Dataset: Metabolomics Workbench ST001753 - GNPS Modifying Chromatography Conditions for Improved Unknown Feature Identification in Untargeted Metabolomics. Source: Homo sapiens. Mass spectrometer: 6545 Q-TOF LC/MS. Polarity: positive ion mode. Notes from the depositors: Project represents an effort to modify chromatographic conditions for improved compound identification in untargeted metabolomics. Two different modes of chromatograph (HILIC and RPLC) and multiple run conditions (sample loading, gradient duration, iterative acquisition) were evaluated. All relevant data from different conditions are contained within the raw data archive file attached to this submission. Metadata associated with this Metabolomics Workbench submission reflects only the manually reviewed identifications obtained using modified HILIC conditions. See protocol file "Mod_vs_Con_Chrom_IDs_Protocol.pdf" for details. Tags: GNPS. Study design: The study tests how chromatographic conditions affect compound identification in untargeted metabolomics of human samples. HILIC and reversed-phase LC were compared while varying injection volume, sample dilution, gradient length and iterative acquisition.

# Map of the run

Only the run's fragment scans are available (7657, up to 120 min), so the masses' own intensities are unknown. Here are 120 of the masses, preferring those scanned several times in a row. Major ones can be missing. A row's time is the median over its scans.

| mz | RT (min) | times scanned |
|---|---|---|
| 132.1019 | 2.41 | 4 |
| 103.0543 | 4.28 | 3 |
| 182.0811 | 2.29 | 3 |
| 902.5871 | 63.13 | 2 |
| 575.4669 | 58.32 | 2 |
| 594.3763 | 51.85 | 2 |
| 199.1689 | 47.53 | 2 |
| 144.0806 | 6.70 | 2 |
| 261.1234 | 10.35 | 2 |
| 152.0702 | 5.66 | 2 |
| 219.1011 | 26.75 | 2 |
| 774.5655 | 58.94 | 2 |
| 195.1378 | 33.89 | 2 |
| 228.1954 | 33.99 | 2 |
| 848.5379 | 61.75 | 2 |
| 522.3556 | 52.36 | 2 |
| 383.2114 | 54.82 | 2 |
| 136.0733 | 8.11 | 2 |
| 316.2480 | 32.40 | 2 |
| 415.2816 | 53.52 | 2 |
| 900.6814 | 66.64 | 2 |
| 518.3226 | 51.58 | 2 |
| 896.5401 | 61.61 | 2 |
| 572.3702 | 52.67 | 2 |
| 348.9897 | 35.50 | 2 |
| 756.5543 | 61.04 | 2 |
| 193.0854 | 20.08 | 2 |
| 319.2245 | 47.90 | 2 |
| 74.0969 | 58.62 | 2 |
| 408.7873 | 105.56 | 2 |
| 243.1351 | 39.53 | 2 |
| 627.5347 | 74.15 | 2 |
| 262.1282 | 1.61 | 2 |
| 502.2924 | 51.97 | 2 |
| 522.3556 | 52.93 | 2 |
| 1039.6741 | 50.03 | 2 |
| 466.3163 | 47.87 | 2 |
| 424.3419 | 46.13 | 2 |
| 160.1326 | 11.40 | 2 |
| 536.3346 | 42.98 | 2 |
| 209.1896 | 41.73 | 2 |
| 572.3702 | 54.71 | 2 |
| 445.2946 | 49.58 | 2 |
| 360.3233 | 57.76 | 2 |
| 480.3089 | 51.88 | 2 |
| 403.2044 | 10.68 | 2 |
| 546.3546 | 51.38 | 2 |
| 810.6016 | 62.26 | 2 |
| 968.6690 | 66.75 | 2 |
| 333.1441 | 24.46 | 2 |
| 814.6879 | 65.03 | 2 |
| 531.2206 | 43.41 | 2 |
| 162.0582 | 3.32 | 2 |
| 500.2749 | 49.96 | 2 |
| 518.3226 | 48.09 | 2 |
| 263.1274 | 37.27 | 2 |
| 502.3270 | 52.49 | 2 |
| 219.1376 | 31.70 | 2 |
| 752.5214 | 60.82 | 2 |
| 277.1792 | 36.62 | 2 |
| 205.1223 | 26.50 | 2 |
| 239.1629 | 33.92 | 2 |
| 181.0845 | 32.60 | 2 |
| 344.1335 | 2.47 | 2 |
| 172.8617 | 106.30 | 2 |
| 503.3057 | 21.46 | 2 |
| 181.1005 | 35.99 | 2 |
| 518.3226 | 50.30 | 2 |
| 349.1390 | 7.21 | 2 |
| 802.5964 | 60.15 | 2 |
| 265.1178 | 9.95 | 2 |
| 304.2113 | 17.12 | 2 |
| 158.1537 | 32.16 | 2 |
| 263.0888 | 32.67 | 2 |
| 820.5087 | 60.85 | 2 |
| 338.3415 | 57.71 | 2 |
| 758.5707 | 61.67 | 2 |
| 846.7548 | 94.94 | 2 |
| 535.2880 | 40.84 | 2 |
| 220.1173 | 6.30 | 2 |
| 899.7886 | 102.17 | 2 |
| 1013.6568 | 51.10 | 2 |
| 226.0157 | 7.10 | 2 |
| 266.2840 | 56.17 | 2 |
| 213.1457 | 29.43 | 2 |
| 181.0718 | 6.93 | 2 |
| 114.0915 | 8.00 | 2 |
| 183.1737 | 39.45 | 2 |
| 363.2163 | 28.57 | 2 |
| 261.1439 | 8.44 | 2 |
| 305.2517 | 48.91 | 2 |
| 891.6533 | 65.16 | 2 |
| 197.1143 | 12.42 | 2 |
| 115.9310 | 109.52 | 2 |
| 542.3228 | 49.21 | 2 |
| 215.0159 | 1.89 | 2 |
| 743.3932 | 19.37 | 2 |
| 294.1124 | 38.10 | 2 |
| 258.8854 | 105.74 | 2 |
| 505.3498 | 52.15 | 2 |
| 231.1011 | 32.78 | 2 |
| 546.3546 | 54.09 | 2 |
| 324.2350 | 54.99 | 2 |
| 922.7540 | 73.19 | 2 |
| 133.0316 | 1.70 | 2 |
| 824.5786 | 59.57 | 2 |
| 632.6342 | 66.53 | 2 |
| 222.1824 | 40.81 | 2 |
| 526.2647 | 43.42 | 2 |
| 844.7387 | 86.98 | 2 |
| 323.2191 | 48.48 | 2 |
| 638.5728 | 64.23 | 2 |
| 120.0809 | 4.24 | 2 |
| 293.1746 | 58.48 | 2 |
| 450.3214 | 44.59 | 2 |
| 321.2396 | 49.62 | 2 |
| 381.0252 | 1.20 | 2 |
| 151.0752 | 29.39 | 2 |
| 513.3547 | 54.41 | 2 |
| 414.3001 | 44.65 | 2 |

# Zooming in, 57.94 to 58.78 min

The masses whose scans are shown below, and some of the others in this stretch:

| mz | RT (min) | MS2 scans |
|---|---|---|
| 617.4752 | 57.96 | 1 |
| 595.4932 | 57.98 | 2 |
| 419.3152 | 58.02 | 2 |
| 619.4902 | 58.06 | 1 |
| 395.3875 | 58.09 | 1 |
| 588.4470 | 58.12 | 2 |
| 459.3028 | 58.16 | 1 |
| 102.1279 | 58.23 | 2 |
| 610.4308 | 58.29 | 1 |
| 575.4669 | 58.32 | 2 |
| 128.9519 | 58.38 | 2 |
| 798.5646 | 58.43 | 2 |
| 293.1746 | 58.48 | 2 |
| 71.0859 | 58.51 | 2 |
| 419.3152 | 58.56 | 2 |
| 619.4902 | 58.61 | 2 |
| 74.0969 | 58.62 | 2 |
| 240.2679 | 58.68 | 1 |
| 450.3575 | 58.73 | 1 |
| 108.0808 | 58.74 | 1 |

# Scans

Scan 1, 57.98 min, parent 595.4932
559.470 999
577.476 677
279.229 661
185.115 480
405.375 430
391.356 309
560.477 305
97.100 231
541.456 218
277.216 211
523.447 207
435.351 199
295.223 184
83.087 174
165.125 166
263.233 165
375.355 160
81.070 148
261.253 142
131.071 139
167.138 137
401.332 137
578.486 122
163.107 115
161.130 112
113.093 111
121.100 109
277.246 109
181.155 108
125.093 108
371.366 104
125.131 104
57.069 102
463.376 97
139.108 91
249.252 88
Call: Best ion formula, uncertain: C36H67O6+. This scan alone may not settle the call.

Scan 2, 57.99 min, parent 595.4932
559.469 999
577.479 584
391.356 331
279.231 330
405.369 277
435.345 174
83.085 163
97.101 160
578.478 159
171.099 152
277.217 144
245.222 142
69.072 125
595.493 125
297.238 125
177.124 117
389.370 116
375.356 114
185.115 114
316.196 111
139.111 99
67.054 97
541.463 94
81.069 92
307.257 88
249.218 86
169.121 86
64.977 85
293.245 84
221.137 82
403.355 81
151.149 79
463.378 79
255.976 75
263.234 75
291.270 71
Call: Best ion formula, uncertain: C36H67O6+.
Peak formulas, by exact mass: 67.054 C5H7+; 81.069 C6H9+; 83.085 C6H11+; 97.101 C7H13+; 139.111 C9H15O+; 151.149 C11H19+; 169.121 C10H17O2+; 277.217 C18H29O2+; 279.231 C18H31O2+; 391.356 C26H47O2+; 403.355 C27H47O2+; 435.345 C27H47O4+; 463.378 C29H51O4+; 541.463 C36H61O3+ (loss of 3 H2O); 559.469 C36H63O4+ (loss of 2 H2O); 577.479 C36H65O5+ (loss of H2O); 595.493 precursor

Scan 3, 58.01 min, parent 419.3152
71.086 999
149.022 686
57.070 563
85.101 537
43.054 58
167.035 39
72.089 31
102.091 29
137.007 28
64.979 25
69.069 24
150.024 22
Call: Best ion formula, uncertain: C26H43O4+. This spectrum alone may not be enough to confirm it.
Peak formulas, by exact mass: 43.054 C3H7+; 57.070 C4H9+; 71.086 C5H11+; 85.101 C6H13+

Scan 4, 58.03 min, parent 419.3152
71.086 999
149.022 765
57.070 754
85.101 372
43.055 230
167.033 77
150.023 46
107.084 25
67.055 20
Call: Level 2: Bis(3,5,5-trimethylhexyl) phthalate | C26H42O4 | [M+H]+ | CC(CCOC(=O)c1ccccc1C(=O)OCCC(C)CC(C)(C)C)CC(C)(C)C Could also be Diisononyl phthalate (CC(C)CCCCCCOC(=O)c1ccccc1C(=O)OCCCCCCC(C)C).
Peak formulas, by exact mass: 43.055 C3H7+; 57.070 C4H9+; 71.086 C5H11+; 85.101 C6H13+; 149.022 C8H5O3+; 167.033 C8H7O4+

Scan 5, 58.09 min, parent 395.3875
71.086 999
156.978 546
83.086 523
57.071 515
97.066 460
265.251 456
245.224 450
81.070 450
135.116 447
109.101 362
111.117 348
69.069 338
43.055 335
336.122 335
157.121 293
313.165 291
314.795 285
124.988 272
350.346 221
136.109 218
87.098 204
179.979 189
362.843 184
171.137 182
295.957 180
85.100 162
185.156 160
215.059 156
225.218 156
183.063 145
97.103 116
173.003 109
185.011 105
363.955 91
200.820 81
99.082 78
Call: A weak lead: FA 26:1, C26H50O2, [M+H]+.

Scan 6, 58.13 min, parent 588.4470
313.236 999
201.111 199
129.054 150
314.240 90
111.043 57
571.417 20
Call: Ion C32H62NO8+, likely [M+NH4]+ of C32H58O8; structure open.
Peak formulas, by exact mass: 129.054 C6H9O3+; 201.111 C10H17O4+; 313.236 C18H33O4+

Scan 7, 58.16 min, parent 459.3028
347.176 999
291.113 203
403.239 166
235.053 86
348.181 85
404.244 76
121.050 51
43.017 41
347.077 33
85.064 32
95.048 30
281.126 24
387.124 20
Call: Ion C28H44O3P+, likely [M+H]+ of C28H43O3P; structure open.
Ranked candidates for C28H43O3P [M+H]+: bis(2,4-ditert-butylphenyl) hydrogen phosphite, CC(C)(C)c1ccc(OP(O)Oc2ccc(C(C)(C)C)cc2C(C)(C)C)c(C(C)(C)C)c1 (49%); bis(3,5-ditert-butylphenyl) hydrogen phosphite, CC(C)(C)c1cc(OP(O)Oc2cc(C(C)(C)C)cc(C(C)(C)C)c2)cc(C(C)(C)C)c1 (3%); bis(3,4-ditert-butylphenyl) hydrogen phosphite, CC(C)(C)c1ccc(OP(O)Oc2ccc(C(C)(C)C)c(C(C)(C)C)c2)cc1C(C)(C)C (3%); other (45%)
Peak formulas, by exact mass: 291.113 C16H20O3P+; 347.176 C20H28O3P+; 403.239 C24H36O3P+ (loss of C4H8)

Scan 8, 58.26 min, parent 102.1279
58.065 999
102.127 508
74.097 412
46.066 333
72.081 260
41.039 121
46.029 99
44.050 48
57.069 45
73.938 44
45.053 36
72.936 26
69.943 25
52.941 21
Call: Tentatively Triethylamine, CCN(CC)CC or a related isomer (C6H15N, [M+H]+).
Ranked candidates for C6H15N [M+H]+: Triethylamine, CCN(CC)CC (47%); other (53%)
Peak formulas, by exact mass: 41.039 C3H5+; 44.050 C2H6N+ (loss of C4H10); 46.066 C2H8N+ (loss of C4H8); 57.069 C4H9+ (loss of C2H7N); 58.065 C3H8N+ (loss of C3H8); 72.081 C4H10N+ (loss of C2H6); 74.097 C4H12N+ (loss of C2H4); 102.127 precursor

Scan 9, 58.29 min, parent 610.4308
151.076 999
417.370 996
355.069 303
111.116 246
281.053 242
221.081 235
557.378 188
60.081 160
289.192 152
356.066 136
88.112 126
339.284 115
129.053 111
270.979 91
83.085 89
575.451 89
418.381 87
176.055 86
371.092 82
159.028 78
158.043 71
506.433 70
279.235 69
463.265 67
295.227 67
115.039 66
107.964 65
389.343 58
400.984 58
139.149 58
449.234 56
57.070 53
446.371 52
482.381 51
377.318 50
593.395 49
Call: Low-mass fragments fit 151.076 C9H11O2+, 115.039 C5H7O3+, 88.112 C5H14N+, 83.085 C6H11+, 60.081 C3H10N+, 57.070 C4H9+.

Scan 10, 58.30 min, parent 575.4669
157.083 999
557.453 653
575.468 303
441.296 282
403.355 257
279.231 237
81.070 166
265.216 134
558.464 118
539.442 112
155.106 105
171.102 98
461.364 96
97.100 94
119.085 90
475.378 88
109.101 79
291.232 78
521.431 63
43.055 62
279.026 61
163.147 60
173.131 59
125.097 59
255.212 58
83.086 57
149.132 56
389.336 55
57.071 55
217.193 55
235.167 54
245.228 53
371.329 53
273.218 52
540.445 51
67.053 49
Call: Best ion formula, uncertain: C36H63O5+. This scan alone may not settle the call.
Peak formulas, by exact mass: 57.071 C4H9+; 67.053 C5H7+; 81.070 C6H9+; 83.086 C6H11+; 97.100 C7H13+; 109.101 C8H13+; 119.085 C9H11+; 149.132 C11H17+; 155.106 C9H15O2+; 171.102 C9H15O3+; 173.131 C13H17+; 217.193 C16H25+; 265.216 C17H29O2+; 279.231 C18H31O2+; 291.232 C19H31O2+; 371.329 C26H43O+; 403.355 C27H47O2+; 475.378 C30H51O4+; 521.431 C36H57O2+ (loss of 3 H2O); 539.442 C36H59O3+ (loss of 2 H2O); 557.453 C36H61O4+ (loss of H2O); 558.464 C36H62O4+•; 575.468 precursor

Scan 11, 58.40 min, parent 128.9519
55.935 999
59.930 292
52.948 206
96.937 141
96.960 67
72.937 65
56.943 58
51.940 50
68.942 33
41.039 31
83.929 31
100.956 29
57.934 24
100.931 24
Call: Reads as inorganic or metal-containing ion.

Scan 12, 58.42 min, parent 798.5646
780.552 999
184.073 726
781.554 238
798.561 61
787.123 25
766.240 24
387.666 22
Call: [M+H]+ of PC 36:4;O, C44H80NO9P.
Peak formulas, by exact mass: 184.073 C5H15NO4P+; 780.552 C44H79NO8P+ (loss of H2O); 798.561 precursor

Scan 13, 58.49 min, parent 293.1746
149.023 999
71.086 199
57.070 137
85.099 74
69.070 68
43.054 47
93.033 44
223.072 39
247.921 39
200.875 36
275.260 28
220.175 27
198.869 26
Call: Ion C17H25O4+, likely [M+H]+ of C17H24O4; structure open.
Ranked candidates for C17H24O4 [M+H]+: monoisononyl phthalate, CC(C)CCCCCCOC(=O)c1ccccc1C(=O)O (18%); 2-nonoxycarbonylbenzoic acid, CCCCCCCCCOC(=O)c1ccccc1C(=O)O (17%); other (65%)
Peak formulas, by exact mass: 43.054 C3H7+; 57.070 C4H9+; 69.070 C5H9+; 71.086 C5H11+; 93.033 C6H5O+; 149.023 C8H5O3+

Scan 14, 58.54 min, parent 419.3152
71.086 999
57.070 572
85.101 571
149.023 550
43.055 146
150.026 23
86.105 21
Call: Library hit: Bis(3,5,5-trimethylhexyl) phthalate; C26H42O4; [M+H]+; CC(CCOC(=O)c1ccccc1C(=O)OCCC(C)CC(C)(C)C)CC(C)(C)C. Regioisomers cannot be ruled out by MS2.
Peak formulas, by exact mass: 43.055 C3H7+; 57.070 C4H9+; 71.086 C5H11+; 85.101 C6H13+; 149.023 C8H5O3+

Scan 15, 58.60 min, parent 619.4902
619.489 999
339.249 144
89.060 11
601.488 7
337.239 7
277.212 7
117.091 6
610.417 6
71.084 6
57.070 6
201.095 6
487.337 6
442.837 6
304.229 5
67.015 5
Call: Best ion formula, uncertain: C36H68NaO6+.
Peak formulas, by exact mass: 57.070 C4H9+; 117.091 C6H13O2+; 277.212 C16H30NaO2+; 339.249 C18H36NaO4+; 619.489 precursor

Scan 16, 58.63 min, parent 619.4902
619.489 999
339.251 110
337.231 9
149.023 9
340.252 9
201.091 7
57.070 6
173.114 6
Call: Best ion formula, uncertain: C36H68NaO6+.
Peak formulas, by exact mass: 57.070 C4H9+; 149.023 C8H5O3+; 201.091 C13H13O2+; 619.489 precursor

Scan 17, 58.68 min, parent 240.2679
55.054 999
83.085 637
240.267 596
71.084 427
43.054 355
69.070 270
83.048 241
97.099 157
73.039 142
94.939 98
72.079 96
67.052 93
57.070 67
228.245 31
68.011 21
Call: The ion is C16H34N+.
Peak formulas, by exact mass: 43.054 C3H7+; 55.054 C4H7+; 57.070 C4H9+; 69.070 C5H9+; 71.084 C5H11+; 83.085 C6H11+; 240.267 precursor

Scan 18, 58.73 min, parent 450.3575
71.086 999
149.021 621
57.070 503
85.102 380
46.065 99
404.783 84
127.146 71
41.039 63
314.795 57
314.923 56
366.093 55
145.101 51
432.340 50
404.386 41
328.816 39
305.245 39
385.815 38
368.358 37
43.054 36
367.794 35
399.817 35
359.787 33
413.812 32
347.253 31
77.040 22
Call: Low-mass fragments fit 145.101 C11H13+, 85.102 C6H13+, 71.086 C5H11+, 57.070 C4H9+, 46.065 C2H8N+, 41.039 C3H5+.

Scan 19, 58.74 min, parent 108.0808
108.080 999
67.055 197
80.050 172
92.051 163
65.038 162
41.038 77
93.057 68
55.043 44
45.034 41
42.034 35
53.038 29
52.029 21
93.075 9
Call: The ion is C7H10N+.
Peak formulas, by exact mass: 41.038 C3H5+ (loss of C4H5N); 42.034 C2H4N+ (loss of C5H6); 53.038 C4H5+ (loss of C3H5N); 65.038 C5H5+ (loss of C2H5N); 67.055 C5H7+ (loss of C2H3N); 80.050 C5H6N+ (loss of C2H4); 108.080 precursor

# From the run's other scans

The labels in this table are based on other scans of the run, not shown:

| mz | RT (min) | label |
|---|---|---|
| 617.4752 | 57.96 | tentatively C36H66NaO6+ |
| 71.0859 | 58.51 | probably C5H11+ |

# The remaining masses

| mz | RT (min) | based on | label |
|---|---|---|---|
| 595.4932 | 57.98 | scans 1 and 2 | tentatively C36H67O6+ |
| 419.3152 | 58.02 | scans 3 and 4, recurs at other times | putatively Bis(3,5,5-trimethylhexyl) phthalate or an isomer, C26H42O4 [M+H]+, usually a lab contaminant (perhaps background, or a peak's tail) |
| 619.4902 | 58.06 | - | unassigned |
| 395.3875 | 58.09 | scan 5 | tentatively FA 26:1, C26H50O2 [M+H]+ |
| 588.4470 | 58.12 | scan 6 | probably C32H58O8 [M+NH4]+ |
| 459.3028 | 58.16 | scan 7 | probably C28H43O3P [M+H]+ |
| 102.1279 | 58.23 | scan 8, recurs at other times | tentatively Triethylamine or an isomer, C6H15N [M+H]+, usually a lab contaminant (perhaps background, or a peak's tail) |
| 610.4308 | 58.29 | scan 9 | unassigned |
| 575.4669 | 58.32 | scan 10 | tentatively C36H63O5+ |
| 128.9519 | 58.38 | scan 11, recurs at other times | probably an inorganic or metal-containing ion (perhaps background, or a peak's tail) |
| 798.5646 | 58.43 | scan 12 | PC 36:4;O, C44H80NO9P [M+H]+ |
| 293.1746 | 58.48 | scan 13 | probably C17H24O4 [M+H]+ |
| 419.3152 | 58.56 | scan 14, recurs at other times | putatively Bis(3,5,5-trimethylhexyl) phthalate or an isomer, C26H42O4 [M+H]+, usually a lab contaminant (perhaps background, or a peak's tail) |
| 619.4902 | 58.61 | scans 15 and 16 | tentatively C36H68NaO6+ |
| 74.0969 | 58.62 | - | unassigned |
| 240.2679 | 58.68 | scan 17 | C16H34N+ |
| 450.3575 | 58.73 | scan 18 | unassigned |
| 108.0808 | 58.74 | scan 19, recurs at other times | C7H10N+ (perhaps background, or a peak's tail) |